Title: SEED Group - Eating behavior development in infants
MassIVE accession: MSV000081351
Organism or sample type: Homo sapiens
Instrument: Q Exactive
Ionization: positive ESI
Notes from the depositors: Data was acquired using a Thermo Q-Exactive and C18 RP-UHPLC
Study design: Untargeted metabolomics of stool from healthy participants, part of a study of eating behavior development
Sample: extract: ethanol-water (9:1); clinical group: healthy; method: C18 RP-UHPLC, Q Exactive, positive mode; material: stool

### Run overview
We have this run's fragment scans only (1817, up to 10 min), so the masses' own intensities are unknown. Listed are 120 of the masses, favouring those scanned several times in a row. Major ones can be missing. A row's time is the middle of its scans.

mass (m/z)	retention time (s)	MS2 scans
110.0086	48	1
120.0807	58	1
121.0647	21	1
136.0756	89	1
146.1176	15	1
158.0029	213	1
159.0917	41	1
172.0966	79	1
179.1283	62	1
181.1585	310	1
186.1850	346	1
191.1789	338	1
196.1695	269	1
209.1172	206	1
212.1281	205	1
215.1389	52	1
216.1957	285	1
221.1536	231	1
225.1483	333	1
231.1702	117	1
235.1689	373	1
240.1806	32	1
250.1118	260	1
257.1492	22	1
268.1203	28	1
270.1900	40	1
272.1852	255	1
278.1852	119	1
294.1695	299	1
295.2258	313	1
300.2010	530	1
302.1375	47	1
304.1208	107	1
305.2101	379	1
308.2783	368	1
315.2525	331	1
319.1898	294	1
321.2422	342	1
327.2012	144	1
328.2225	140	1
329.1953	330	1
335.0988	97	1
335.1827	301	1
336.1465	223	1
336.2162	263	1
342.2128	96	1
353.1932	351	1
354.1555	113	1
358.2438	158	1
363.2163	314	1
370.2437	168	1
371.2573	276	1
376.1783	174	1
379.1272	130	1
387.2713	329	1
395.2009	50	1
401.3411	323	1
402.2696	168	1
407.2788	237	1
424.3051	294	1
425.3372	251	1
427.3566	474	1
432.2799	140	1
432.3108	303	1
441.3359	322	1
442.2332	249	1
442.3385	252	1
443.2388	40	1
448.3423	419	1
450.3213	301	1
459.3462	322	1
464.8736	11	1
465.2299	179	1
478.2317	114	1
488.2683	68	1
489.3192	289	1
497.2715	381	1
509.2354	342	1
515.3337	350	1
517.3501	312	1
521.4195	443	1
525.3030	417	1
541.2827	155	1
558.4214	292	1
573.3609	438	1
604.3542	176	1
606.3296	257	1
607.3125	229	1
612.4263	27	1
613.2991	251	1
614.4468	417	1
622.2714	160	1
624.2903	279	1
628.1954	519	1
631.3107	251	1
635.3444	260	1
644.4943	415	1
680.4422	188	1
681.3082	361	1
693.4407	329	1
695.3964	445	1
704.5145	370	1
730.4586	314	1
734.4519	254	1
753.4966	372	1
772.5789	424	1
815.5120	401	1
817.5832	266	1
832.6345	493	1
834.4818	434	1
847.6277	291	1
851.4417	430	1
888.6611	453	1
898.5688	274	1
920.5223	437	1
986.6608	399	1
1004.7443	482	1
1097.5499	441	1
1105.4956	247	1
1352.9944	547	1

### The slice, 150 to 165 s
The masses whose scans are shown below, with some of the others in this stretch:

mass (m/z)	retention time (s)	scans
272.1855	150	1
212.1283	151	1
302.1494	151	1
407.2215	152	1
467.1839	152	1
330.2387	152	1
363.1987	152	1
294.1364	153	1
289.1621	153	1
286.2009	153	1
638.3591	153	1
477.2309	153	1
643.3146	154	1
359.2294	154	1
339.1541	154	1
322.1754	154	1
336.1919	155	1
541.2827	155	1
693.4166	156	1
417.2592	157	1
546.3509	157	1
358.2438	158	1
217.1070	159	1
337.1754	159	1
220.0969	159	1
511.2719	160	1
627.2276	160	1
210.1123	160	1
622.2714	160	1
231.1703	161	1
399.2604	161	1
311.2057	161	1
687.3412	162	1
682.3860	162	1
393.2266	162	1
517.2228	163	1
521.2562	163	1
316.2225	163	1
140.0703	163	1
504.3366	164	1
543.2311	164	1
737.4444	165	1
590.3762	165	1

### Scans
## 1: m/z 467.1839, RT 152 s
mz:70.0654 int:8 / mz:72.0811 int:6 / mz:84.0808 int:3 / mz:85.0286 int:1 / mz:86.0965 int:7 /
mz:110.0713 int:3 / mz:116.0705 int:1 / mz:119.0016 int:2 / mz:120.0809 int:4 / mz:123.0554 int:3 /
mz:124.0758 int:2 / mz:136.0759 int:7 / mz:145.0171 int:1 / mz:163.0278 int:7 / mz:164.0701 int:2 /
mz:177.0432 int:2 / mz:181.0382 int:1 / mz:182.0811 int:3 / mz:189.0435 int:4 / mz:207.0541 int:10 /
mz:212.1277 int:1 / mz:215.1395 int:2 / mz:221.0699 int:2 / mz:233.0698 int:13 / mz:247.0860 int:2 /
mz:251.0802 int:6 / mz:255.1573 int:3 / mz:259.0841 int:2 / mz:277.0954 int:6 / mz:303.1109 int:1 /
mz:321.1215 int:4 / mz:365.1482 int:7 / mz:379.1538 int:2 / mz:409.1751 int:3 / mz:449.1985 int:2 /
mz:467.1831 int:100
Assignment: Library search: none. No confident formula. Small ions: 136.0759 C8H10NO+, 124.0758 C7H10NO+, 123.0554 C6H7N2O+, 120.0809 C8H10N+, 116.0705 C5H10NO2+, 110.0713 C5H8N3+, 86.0965 C5H12N+, 85.0286 C4H5O2+, 84.0808 C5H10N+, 72.0811 C4H10N+, 70.0654 C4H8N+. Possible markers: 136.0759 (tyrosine immonium), 120.0809 (phenylalanine immonium), 110.0713 (histidine immonium).

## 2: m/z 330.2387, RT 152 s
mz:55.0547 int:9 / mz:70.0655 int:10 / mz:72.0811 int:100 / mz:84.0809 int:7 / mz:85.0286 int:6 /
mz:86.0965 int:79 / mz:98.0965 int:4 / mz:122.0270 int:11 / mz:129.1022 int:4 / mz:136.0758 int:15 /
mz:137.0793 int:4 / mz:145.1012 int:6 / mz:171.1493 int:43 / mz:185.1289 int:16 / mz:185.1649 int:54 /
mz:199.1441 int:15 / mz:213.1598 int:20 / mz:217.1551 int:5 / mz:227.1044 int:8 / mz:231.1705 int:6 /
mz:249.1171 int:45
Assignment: [M+H]+ of C16H31N3O4; a weak lead is Val-Val-Ile, CCC(C)C(NC(=O)C(NC(=O)C(N)C(C)C)C(C)C)C(=O)O or something close to it.
Candidates for C16H31N3O4 [M+H]+, with the chance of each:
  21% Val-Val-Ile, CCC(C)C(NC(=O)C(NC(=O)C(N)C(C)C)C(C)C)C(=O)O
  13% Val-Ile-Val, CCC(C)C(NC(=O)C(N)C(C)C)C(=O)NC(C(=O)O)C(C)C
  66% other
Peak assignments:
  m/z 231.1705 C11H23N2O3+ (C5H9NO lost)
  m/z 217.1551 C10H21N2O3+
  m/z 213.1598 C11H21N2O2+
  m/z 199.1441 C10H19N2O2+
  m/z 185.1649 C10H21N2O+
  m/z 185.1289 C9H17N2O2+
  m/z 171.1493 C9H19N2O+
  m/z 145.1012 C11H13+
  m/z 136.0758 C8H10NO+
  m/z 129.1022 C6H13N2O+
  m/z 98.0965 C6H12N+
  m/z 86.0965 C5H12N+
  m/z 85.0286 C4H5O2+
  m/z 84.0809 C5H10N+
  m/z 72.0811 C4H10N+
  m/z 70.0655 C4H8N+
  m/z 55.0547 C4H7+

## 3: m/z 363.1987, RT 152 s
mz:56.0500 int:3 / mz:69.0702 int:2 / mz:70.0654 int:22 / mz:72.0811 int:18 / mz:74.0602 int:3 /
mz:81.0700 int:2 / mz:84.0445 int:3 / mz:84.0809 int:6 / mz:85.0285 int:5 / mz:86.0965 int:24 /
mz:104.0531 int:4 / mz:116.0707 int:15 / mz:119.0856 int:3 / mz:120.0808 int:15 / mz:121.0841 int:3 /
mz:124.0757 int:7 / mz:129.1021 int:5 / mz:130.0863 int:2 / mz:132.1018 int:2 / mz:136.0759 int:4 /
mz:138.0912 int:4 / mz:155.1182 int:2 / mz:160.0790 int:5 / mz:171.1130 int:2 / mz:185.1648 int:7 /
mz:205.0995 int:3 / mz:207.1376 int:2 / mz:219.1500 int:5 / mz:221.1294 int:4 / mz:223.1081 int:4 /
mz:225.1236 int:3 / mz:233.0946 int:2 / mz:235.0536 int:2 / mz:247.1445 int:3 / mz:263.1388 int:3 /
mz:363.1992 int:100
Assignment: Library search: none. Candidate ion formulas, none certain: C13H27N6O6+, score 0.35. Small ions: 171.1130 C8H15N2O2+, 155.1182 C8H15N2O+, 136.0759 C8H10NO+, 132.1018 C6H14NO2+, 130.0863 C6H12NO2+, 124.0757 C7H10NO+, 120.0808 C8H10N+, 119.0856 C9H11+, 116.0707 C5H10NO2+, 86.0965 C5H12N+, 85.0285 C4H5O2+, 84.0809 C5H10N+, 84.0445 C4H6NO+, 81.0700 C6H9+, 74.0602 C3H8NO+, 72.0811 C4H10N+, 70.0654 C4H8N+, 69.0702 C5H9+, 56.0500 C3H6N+. Possible markers: 136.0759 (tyrosine immonium), 120.0808 (phenylalanine immonium), 86.0965 (leucine or isoleucine immonium).

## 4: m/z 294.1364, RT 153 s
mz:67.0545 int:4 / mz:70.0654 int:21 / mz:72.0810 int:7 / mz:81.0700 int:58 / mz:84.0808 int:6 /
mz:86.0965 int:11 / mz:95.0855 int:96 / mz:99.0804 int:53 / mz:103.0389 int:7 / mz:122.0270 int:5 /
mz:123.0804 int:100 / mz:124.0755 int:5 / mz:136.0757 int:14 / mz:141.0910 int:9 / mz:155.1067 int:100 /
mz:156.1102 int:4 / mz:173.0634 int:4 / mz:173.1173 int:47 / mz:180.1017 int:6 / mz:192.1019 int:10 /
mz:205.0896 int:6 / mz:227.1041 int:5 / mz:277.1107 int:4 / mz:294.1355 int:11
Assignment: Ion formula probably C12H24NO5S+.
Peak assignments:
  m/z 294.1355 C12H24NO5S+ precursor
  m/z 277.1107 C12H21O5S+ (NH3 lost)
  m/z 205.0896 C9H17O3S+ (C3H7NO2 lost)
  m/z 192.1019 C11H14NO2+
  m/z 180.1017 C10H14NO2+
  m/z 173.1173 C9H17O3+
  m/z 173.0634 C8H13O2S+
  m/z 155.1067 C9H15O2+
  m/z 141.0910 C8H13O2+
  m/z 136.0757 C8H10NO+
  m/z 124.0755 C7H10NO+
  m/z 123.0804 C8H11O+
  m/z 122.0270 C3H8NO2S+
  m/z 103.0389 C4H7O3+
  m/z 99.0804 C6H11O+
  m/z 95.0855 C7H11+
  m/z 86.0965 C5H12N+
  m/z 84.0808 C5H10N+
  m/z 81.0700 C6H9+
  m/z 72.0810 C4H10N+
  m/z 70.0654 C4H8N+
  m/z 67.0545 C5H7+

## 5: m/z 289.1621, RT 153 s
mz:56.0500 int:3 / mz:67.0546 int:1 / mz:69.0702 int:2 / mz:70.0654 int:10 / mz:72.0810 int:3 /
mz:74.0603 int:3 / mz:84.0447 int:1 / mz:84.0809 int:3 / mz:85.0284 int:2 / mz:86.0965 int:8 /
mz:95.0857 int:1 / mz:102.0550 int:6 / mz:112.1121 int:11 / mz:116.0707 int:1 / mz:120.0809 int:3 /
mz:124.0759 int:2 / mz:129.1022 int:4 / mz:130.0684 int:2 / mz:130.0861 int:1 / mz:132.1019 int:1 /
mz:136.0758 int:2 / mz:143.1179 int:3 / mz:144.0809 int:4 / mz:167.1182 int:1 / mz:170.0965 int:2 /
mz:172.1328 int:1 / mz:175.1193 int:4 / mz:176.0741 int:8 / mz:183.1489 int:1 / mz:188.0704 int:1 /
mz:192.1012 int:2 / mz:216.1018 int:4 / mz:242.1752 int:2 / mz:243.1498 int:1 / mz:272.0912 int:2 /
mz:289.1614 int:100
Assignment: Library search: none. No confident formula. Small ions: 167.1182 C9H15N2O+, 143.1179 C7H15N2O+, 136.0758 C8H10NO+, 132.1019 C6H14NO2+, 130.0861 C6H12NO2+, 129.1022 C6H13N2O+, 124.0759 C7H10NO+, 120.0809 C8H10N+, 116.0707 C5H10NO2+, 112.1121 C7H14N+, 102.0550 C4H8NO2+, 95.0857 C7H11+, 86.0965 C5H12N+, 85.0284 C4H5O2+, 84.0809 C5H10N+, 84.0447 C4H6NO+, 74.0603 C3H8NO+, 72.0810 C4H10N+, 70.0654 C4H8N+, 69.0702 C5H9+, 67.0546 C5H7+, 56.0500 C3H6N+. Possible markers: 136.0758 (tyrosine immonium), 120.0809 (phenylalanine immonium), 86.0965 (leucine or isoleucine immonium).

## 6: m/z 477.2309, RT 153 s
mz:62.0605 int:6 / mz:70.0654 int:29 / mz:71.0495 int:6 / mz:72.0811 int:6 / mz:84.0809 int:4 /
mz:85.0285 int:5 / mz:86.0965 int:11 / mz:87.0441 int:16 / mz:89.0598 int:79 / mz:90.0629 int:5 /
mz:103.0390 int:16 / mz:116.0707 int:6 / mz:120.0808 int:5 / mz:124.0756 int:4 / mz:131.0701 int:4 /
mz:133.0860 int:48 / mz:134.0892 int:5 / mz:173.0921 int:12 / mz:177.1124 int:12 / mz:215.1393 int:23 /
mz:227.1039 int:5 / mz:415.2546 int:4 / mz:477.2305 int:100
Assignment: Ion formula probably C21H34N4NaO7+. This ion alone may not settle the call.
Peak assignments:
  m/z 477.2305 C21H34N4NaO7+ precursor
  m/z 227.1039 C13H16NaO2+
  m/z 215.1393 C10H19N2O3+
  m/z 177.1124 C8H17O4+
  m/z 173.0921 C7H13N2O3+
  m/z 133.0860 C6H13O3+
  m/z 131.0701 C6H11O3+
  m/z 124.0756 C7H10NO+
  m/z 120.0808 C8H10N+
  m/z 116.0707 C5H10NO2+
  m/z 103.0390 C4H7O3+
  m/z 89.0598 C4H9O2+
  m/z 87.0441 C4H7O2+
  m/z 86.0965 C5H12N+
  m/z 85.0285 C4H5O2+
  m/z 84.0809 C5H10N+
  m/z 72.0811 C4H10N+
  m/z 71.0495 C4H7O+
  m/z 70.0654 C4H8N+
  m/z 62.0605 C2H8NO+

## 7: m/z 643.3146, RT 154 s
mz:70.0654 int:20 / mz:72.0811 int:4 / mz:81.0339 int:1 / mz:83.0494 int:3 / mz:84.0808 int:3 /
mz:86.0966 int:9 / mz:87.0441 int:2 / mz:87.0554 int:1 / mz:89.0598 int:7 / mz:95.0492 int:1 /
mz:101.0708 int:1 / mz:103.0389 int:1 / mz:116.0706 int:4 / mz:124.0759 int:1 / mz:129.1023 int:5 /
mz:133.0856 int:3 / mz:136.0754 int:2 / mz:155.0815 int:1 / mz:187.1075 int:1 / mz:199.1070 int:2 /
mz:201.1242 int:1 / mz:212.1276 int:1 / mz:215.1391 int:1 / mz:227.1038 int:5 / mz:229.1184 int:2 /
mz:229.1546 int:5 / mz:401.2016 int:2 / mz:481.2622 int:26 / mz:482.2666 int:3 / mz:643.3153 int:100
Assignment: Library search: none. No confident formula. Losses from the precursor: C6H10O5 to 481.2622. Small ions: 129.1023 C6H13N2O+, 116.0706 C5H10NO2+, 101.0708 C4H9N2O+, 95.0492 C6H7O+, 89.0598 C4H9O2+, 87.0441 C4H7O2+, 86.0966 C5H12N+, 84.0808 C5H10N+, 83.0494 C5H7O+, 81.0339 C5H5O+, 72.0811 C4H10N+, 70.0654 C4H8N+. Possible markers: 89.0598 (polyethylene glycol unit), 86.0966 (leucine or isoleucine immonium), 70.0654 (proline immonium).

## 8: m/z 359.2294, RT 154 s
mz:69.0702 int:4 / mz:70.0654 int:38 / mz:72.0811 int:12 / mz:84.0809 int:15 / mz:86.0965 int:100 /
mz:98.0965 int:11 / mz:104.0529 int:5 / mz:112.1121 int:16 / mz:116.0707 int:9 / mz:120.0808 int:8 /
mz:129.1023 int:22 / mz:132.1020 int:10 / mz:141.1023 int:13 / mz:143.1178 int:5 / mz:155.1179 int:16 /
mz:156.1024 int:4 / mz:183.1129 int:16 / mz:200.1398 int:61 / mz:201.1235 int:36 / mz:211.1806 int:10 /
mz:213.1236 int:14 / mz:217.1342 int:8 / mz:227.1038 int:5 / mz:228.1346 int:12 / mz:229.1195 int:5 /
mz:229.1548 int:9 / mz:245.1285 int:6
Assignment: [M+H]+ of C16H30N4O5; a weak lead is Asn-Leu-Ile, CCC(C)C(NC(=O)C(CC(C)C)NC(=O)C(N)CC(N)=O)C(=O)O or something close to it. Likely class: Polypeptides.
Peak assignments:
  m/z 245.1285 C14H17N2O2+
  m/z 229.1548 C11H21N2O3+
  m/z 228.1346 C10H18N3O3+
  m/z 217.1342 C13H17N2O+
  m/z 213.1236 C10H17N2O3+
  m/z 211.1806 C12H23N2O+
  m/z 201.1235 C9H17N2O3+
  m/z 200.1398 C9H18N3O2+
  m/z 183.1129 C9H15N2O2+
  m/z 156.1024 C8H14NO2+
  m/z 155.1179 C8H15N2O+
  m/z 143.1178 C7H15N2O+
  m/z 141.1023 C7H13N2O+
  m/z 132.1020 C6H14NO2+
  m/z 129.1023 C6H13N2O+
  m/z 120.0808 C8H10N+
  m/z 116.0707 C5H10NO2+
  m/z 112.1121 C7H14N+
  m/z 98.0965 C6H12N+
  m/z 86.0965 C5H12N+
  m/z 84.0809 C5H10N+
  m/z 72.0811 C4H10N+
  m/z 70.0654 C4H8N+
  m/z 69.0702 C5H9+

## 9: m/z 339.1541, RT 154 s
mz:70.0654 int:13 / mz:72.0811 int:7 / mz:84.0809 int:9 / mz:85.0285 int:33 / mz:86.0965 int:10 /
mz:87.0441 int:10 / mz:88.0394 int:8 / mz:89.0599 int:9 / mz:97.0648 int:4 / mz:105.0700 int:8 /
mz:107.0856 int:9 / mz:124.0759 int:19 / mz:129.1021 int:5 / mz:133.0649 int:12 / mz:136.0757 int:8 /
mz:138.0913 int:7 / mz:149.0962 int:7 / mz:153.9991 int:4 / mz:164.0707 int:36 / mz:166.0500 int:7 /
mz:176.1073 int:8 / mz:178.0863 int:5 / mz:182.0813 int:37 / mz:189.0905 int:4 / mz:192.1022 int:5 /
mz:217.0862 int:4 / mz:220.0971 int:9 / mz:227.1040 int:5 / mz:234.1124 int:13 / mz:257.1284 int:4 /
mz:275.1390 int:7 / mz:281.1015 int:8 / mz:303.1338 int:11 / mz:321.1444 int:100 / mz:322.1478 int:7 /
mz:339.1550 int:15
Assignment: Ion formula probably C16H23N2O6+. This scan alone may not settle the call.
Peak assignments:
  m/z 339.1550 C16H23N2O6+ precursor
  m/z 321.1444 C16H21N2O5+ (H2O lost)
  m/z 303.1338 C16H19N2O4+ (2 H2O lost)
  m/z 281.1015 C14H17O6+ (C2H6N2 lost)
  m/z 275.1390 C15H19N2O3+ (CH2O2 + H2O lost)
  m/z 257.1284 C15H17N2O2+
  m/z 234.1124 C13H16NO3+
  m/z 220.0971 C12H14NO3+
  m/z 217.0862 C13H13O3+
  m/z 192.1022 C11H14NO2+
  m/z 189.0905 C12H13O2+
  m/z 182.0813 C9H12NO3+
  m/z 178.0863 C10H12NO2+
  m/z 176.1073 C11H14NO+
  m/z 166.0500 C8H8NO3+
  m/z 164.0707 C9H10NO2+
  m/z 149.0962 C10H13O+
  m/z 138.0913 C8H12NO+
  m/z 136.0757 C8H10NO+
  m/z 133.0649 C9H9O+
  m/z 129.1021 C6H13N2O+
  m/z 124.0759 C7H10NO+
  m/z 107.0856 C8H11+
  m/z 105.0700 C8H9+
  m/z 97.0648 C6H9O+
  m/z 89.0599 C4H9O2+
  m/z 88.0394 C3H6NO2+
  m/z 87.0441 C4H7O2+
  m/z 86.0965 C5H12N+
  m/z 85.0285 C4H5O2+
  m/z 84.0809 C5H10N+
  m/z 72.0811 C4H10N+
  m/z 70.0654 C4H8N+

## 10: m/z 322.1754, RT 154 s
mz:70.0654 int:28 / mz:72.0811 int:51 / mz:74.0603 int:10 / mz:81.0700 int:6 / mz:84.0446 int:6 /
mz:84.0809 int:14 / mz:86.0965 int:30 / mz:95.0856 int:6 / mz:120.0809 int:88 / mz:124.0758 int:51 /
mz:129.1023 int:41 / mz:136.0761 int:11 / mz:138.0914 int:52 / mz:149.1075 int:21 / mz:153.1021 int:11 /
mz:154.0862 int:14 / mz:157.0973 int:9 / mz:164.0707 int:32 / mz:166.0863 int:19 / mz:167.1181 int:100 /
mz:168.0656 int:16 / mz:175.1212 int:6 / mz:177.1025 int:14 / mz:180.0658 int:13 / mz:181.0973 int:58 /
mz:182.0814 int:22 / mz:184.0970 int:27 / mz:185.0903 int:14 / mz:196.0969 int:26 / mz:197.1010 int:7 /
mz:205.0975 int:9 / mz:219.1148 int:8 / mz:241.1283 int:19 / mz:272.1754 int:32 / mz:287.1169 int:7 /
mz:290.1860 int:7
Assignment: Ion formula probably C16H24N3O4+.
Peak assignments:
  m/z 205.0975 C11H13N2O2+
  m/z 196.0969 C10H14NO3+
  m/z 184.0970 C9H14NO3+
  m/z 182.0814 C9H12NO3+
  m/z 181.0973 C9H13N2O2+
  m/z 180.0658 C9H10NO3+
  m/z 177.1025 C10H13N2O+
  m/z 168.0656 C8H10NO3+
  m/z 167.1181 C9H15N2O+
  m/z 166.0863 C9H12NO2+
  m/z 164.0707 C9H10NO2+
  m/z 157.0973 C7H13N2O2+
  m/z 154.0862 C8H12NO2+
  m/z 153.1021 C8H13N2O+
  m/z 149.1075 C9H13N2+
  m/z 138.0914 C8H12NO+
  m/z 136.0761 C8H10NO+
  m/z 129.1023 C6H13N2O+
  m/z 124.0758 C7H10NO+
  m/z 120.0809 C8H10N+
  m/z 95.0856 C7H11+
  m/z 86.0965 C5H12N+
  m/z 84.0809 C5H10N+
  m/z 84.0446 C4H6NO+
  m/z 81.0700 C6H9+
  m/z 74.0603 C3H8NO+
  m/z 72.0811 C4H10N+
  m/z 70.0654 C4H8N+

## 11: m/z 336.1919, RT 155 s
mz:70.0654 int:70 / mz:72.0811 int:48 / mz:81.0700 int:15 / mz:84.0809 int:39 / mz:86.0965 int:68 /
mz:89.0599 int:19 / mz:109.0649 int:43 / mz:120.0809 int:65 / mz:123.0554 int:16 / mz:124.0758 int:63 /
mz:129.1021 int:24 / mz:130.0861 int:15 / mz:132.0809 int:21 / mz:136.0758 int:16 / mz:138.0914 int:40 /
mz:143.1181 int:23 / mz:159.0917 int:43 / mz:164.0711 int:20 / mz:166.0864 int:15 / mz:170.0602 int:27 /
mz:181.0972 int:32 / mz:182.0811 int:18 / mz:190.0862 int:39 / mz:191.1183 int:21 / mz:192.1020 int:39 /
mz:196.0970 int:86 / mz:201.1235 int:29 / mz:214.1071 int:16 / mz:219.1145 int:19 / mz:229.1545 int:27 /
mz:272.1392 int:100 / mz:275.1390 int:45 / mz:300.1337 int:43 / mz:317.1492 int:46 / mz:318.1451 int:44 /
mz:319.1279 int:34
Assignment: [M+H]+ of C17H25N3O4; a weak lead is Ala-Val-Phe, CC(N)C(=O)NC(C(=O)NC(Cc1ccccc1)C(=O)O)C(C)C or something close to it. This scan alone may not settle the call.
Candidates for C17H25N3O4 [M+H]+, with the chance of each:
  18% Ala-Val-Phe, CC(N)C(=O)NC(C(=O)NC(Cc1ccccc1)C(=O)O)C(C)C
  5% Val-Ala-Phe, CC(NC(=O)C(N)C(C)C)C(=O)NC(Cc1ccccc1)C(=O)O
  77% other
Peak assignments:
  m/z 275.1390 C15H19N2O3+ (C2H7NO lost)
  m/z 272.1392 C15H18N3O2+
  m/z 229.1545 C11H21N2O3+
  m/z 214.1071 C10H16NO4+
  m/z 201.1235 C9H17N2O3+
  m/z 196.0970 C10H14NO3+
  m/z 192.1020 C11H14NO2+
  m/z 191.1183 C11H15N2O+
  m/z 190.0862 C11H12NO2+
  m/z 182.0811 C9H12NO3+
  m/z 181.0972 C9H13N2O2+
  m/z 170.0602 C11H8NO+
  m/z 166.0864 C9H12NO2+
  m/z 164.0711 C9H10NO2+
  m/z 159.0917 C10H11N2+
  m/z 143.1181 C7H15N2O+
  m/z 138.0914 C8H12NO+
  m/z 136.0758 C8H10NO+
  m/z 132.0809 C9H10N+
  m/z 130.0861 C6H12NO2+
  m/z 129.1021 C6H13N2O+
  m/z 124.0758 C7H10NO+
  m/z 123.0554 C6H7N2O+
  m/z 120.0809 C8H10N+
  m/z 109.0649 C7H9O+
  m/z 86.0965 C5H12N+
  m/z 84.0809 C5H10N+
  m/z 81.0700 C6H9+
  m/z 72.0811 C4H10N+
  m/z 70.0654 C4H8N+

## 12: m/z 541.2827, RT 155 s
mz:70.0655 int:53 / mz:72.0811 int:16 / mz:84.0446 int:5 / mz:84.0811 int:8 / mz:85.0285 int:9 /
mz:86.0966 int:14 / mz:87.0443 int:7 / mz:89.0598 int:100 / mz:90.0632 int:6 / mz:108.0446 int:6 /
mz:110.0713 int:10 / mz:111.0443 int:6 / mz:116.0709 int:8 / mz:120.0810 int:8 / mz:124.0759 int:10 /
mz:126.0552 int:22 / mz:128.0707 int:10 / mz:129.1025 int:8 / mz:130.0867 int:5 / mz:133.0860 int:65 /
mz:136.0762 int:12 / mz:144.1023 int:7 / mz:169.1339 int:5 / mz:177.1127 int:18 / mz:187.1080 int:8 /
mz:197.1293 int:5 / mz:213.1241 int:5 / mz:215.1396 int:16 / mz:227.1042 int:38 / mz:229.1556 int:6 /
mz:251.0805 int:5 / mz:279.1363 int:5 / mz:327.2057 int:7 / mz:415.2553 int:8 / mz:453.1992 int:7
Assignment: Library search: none. No confident formula. Small ions: 169.1339 C9H17N2O+, 144.1023 C7H14NO2+, 136.0762 C8H10NO+, 133.0860 C6H13O3+, 130.0867 C6H12NO2+, 129.1025 C6H13N2O+, 128.0707 C6H10NO2+, 126.0552 C6H8NO2+, 124.0759 C7H10NO+, 120.0810 C8H10N+, 116.0709 C5H10NO2+, 111.0443 C6H7O2+, 110.0713 C5H8N3+, 108.0446 C6H6NO+, 89.0598 C4H9O2+, 87.0443 C4H7O2+, 86.0966 C5H12N+, 85.0285 C4H5O2+, 84.0811 C5H10N+, 72.0811 C4H10N+, 70.0655 C4H8N+. Possible markers: 133.0860 (polyethylene glycol unit), 89.0598 (polyethylene glycol unit), 70.0655 (proline immonium).

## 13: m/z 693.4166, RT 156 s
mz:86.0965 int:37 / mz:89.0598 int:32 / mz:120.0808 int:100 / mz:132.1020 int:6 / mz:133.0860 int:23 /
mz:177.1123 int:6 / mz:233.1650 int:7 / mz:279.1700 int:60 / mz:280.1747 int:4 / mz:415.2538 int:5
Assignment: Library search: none. Candidate ion formulas, none certain: C33H61N2O13+, score 0.21. Small ions: 133.0860 C6H13O3+, 132.1020 C6H14NO2+, 120.0808 C8H10N+, 89.0598 C4H9O2+, 86.0965 C5H12N+. Possible markers: 133.0860 (polyethylene glycol unit), 120.0808 (phenylalanine immonium), 89.0598 (polyethylene glycol unit).

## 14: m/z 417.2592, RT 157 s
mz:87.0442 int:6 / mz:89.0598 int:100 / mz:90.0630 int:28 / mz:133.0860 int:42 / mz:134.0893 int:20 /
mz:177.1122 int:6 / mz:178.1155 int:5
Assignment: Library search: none. Candidate ion formulas, none certain: C20H37N2O7+, score 0.27. Small ions: 133.0860 C6H13O3+, 89.0598 C4H9O2+, 87.0442 C4H7O2+. Possible markers: 133.0860 (polyethylene glycol unit), 89.0598 (polyethylene glycol unit).

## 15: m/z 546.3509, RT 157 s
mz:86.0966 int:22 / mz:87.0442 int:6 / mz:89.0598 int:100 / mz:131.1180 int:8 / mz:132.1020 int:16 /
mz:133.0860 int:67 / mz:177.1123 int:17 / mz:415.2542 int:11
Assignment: Ion formula probably C24H52NO12+. This scan alone may not settle the call.
Peak assignments:
  m/z 415.2542 C18H39O10+
  m/z 177.1123 C8H17O4+
  m/z 133.0860 C6H13O3+
  m/z 89.0598 C4H9O2+
  m/z 87.0442 C4H7O2+

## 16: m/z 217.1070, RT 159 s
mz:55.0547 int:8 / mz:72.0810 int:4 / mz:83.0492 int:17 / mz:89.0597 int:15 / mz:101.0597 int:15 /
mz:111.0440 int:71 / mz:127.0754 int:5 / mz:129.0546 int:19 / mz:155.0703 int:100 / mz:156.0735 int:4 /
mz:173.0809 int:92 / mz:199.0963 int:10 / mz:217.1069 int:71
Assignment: [M+H]+ of C10H16O5; best candidate, uncertain: Lactone G (AA-DEG), O=C1CCCCC(=O)OCCOCCO1.
Candidates for C10H16O5 [M+H]+, with the chance of each:
  62% Lactone G (AA-DEG), O=C1CCCCC(=O)OCCOCCO1
  38% other
Peak assignments:
  m/z 217.1069 C10H17O5+ precursor
  m/z 199.0963 C10H15O4+ (H2O lost)
  m/z 173.0809 C8H13O4+ (C2H4O lost)
  m/z 155.0703 C8H11O3+ (C2H6O2 lost)
  m/z 129.0546 C6H9O3+ (C4H8O2 lost)
  m/z 127.0754 C7H11O2+ (C3H6O3 lost)
  m/z 111.0440 C6H7O2+
  m/z 101.0597 C5H9O2+
  m/z 89.0597 C4H9O2+
  m/z 83.0492 C5H7O+
  m/z 55.0547 C4H7+

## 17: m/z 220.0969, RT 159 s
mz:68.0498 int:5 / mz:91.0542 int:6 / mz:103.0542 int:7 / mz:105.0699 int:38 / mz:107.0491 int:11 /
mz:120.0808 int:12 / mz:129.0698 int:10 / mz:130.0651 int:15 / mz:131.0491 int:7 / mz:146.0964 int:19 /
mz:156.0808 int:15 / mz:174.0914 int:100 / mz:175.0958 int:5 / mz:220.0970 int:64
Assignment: The ion is C12H14NO3+. Likely class: Carboxylic acids and derivatives.
Peak assignments:
  m/z 220.0970 C12H14NO3+ precursor
  m/z 174.0914 C11H12NO+ (CH2O2 lost)
  m/z 156.0808 C11H10N+ (CH2O2 + H2O lost)
  m/z 146.0964 C10H12N+ (C2H2O3 lost)
  m/z 131.0491 C9H7O+ (C3H7NO2 lost)
  m/z 130.0651 C9H8N+ (C3H6O3 lost)
  m/z 129.0698 C10H9+ (C2H5NO3 lost)
  m/z 120.0808 C8H10N+
  m/z 107.0491 C7H7O+
  m/z 105.0699 C8H9+
  m/z 103.0542 C8H7+
  m/z 91.0542 C7H7+
  m/z 68.0498 C4H6N+

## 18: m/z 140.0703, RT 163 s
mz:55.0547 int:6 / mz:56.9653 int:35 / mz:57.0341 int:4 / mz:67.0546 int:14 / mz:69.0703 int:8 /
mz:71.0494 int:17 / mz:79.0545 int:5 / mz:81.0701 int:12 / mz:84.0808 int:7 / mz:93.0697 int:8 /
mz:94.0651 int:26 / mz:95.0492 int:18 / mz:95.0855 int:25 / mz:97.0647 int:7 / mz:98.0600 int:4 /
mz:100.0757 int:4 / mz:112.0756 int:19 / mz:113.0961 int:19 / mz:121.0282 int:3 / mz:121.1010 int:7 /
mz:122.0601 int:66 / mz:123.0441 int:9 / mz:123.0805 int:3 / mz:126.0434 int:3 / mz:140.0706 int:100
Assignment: The ion is C7H10NO2+.
Peak assignments:
  m/z 140.0706 C7H10NO2+ precursor
  m/z 123.0441 C7H7O2+ (NH3 lost)
  m/z 122.0601 C7H8NO+ (H2O lost)
  m/z 112.0756 C6H10NO+ (CO lost)
  m/z 98.0600 C5H8NO+ (C2H2O lost)
  m/z 97.0647 C6H9O+ (HNCO lost)
  m/z 95.0492 C6H7O+ (CH3NO lost)
  m/z 94.0651 C6H8N+ (CH2O2 lost)
  m/z 84.0808 C5H10N+ (C2O2 lost)
  m/z 81.0701 C6H9+ (CHNO2 lost)
  m/z 79.0545 C6H7+ (CH3NO2 lost)
  m/z 71.0494 C4H7O+ (C3H3NO lost)
  m/z 69.0703 C5H9+ (C2HNO2 lost)
  m/z 67.0546 C5H7+ (C2H3NO2 lost)
  m/z 57.0341 C3H5O+ (C4H5NO lost)
  m/z 55.0547 C4H7+ (C3H3NO2 lost)

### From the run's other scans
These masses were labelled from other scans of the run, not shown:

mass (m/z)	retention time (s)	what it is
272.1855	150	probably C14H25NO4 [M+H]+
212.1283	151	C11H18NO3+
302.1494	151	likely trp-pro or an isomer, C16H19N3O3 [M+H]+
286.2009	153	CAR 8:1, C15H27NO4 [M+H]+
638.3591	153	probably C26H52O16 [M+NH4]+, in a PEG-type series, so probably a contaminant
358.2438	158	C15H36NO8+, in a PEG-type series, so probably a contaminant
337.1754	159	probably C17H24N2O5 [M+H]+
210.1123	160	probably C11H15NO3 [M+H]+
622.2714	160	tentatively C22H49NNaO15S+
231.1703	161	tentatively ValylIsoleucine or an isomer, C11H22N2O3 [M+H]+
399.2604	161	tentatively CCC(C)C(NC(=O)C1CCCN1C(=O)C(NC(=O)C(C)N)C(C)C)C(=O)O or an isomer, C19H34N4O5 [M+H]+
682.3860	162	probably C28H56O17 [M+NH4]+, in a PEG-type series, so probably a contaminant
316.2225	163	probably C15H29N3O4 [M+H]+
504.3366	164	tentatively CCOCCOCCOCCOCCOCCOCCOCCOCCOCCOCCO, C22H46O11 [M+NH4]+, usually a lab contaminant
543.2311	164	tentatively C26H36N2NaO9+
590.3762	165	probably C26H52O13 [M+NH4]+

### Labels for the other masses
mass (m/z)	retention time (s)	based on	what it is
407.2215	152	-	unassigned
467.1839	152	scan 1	unassigned
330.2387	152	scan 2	tentatively Val-Val-Ile or an isomer, C16H31N3O4 [M+H]+
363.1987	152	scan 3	unassigned
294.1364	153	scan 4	tentatively C12H24NO5S+
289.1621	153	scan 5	unassigned
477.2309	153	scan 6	tentatively C21H34N4NaO7+
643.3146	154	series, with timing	probably [M+Na]+ of the molecule that gives 638.3591 (C26H52O16), in a PEG-type series, so probably a contaminant
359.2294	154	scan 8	tentatively Asn-Leu-Ile or an isomer, C16H30N4O5 [M+H]+
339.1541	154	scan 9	tentatively C16H23N2O6+
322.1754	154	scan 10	tentatively C16H24N3O4+
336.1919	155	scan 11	tentatively Ala-Val-Phe or an isomer, C17H25N3O4 [M+H]+
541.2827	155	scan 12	unassigned
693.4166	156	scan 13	unassigned
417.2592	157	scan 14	unassigned
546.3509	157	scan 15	tentatively C24H52NO12+
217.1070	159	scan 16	tentatively Lactone G (AA-DEG), C10H16O5 [M+H]+, usually a lab contaminant
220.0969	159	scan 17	C12H14NO3+
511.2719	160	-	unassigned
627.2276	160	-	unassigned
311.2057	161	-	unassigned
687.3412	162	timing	probably [M+Na]+ of the molecule that gives 682.3860 (C28H56O17), in a PEG-type series, so probably a contaminant
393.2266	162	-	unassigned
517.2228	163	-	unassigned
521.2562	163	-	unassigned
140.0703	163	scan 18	C7H10NO2+
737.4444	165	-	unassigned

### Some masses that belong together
- At 153 s, 2 masses probably come from one molecule, C26H52O16, in a PEG-type series, so probably a contaminant: 638.3591 [M+NH4]+ and 643.3146 [M+Na]+.
- At 162 s, 2 masses probably come from one molecule, C28H56O17, in a PEG-type series, so probably a contaminant: 682.3860 [M+NH4]+ and 687.3412 [M+Na]+.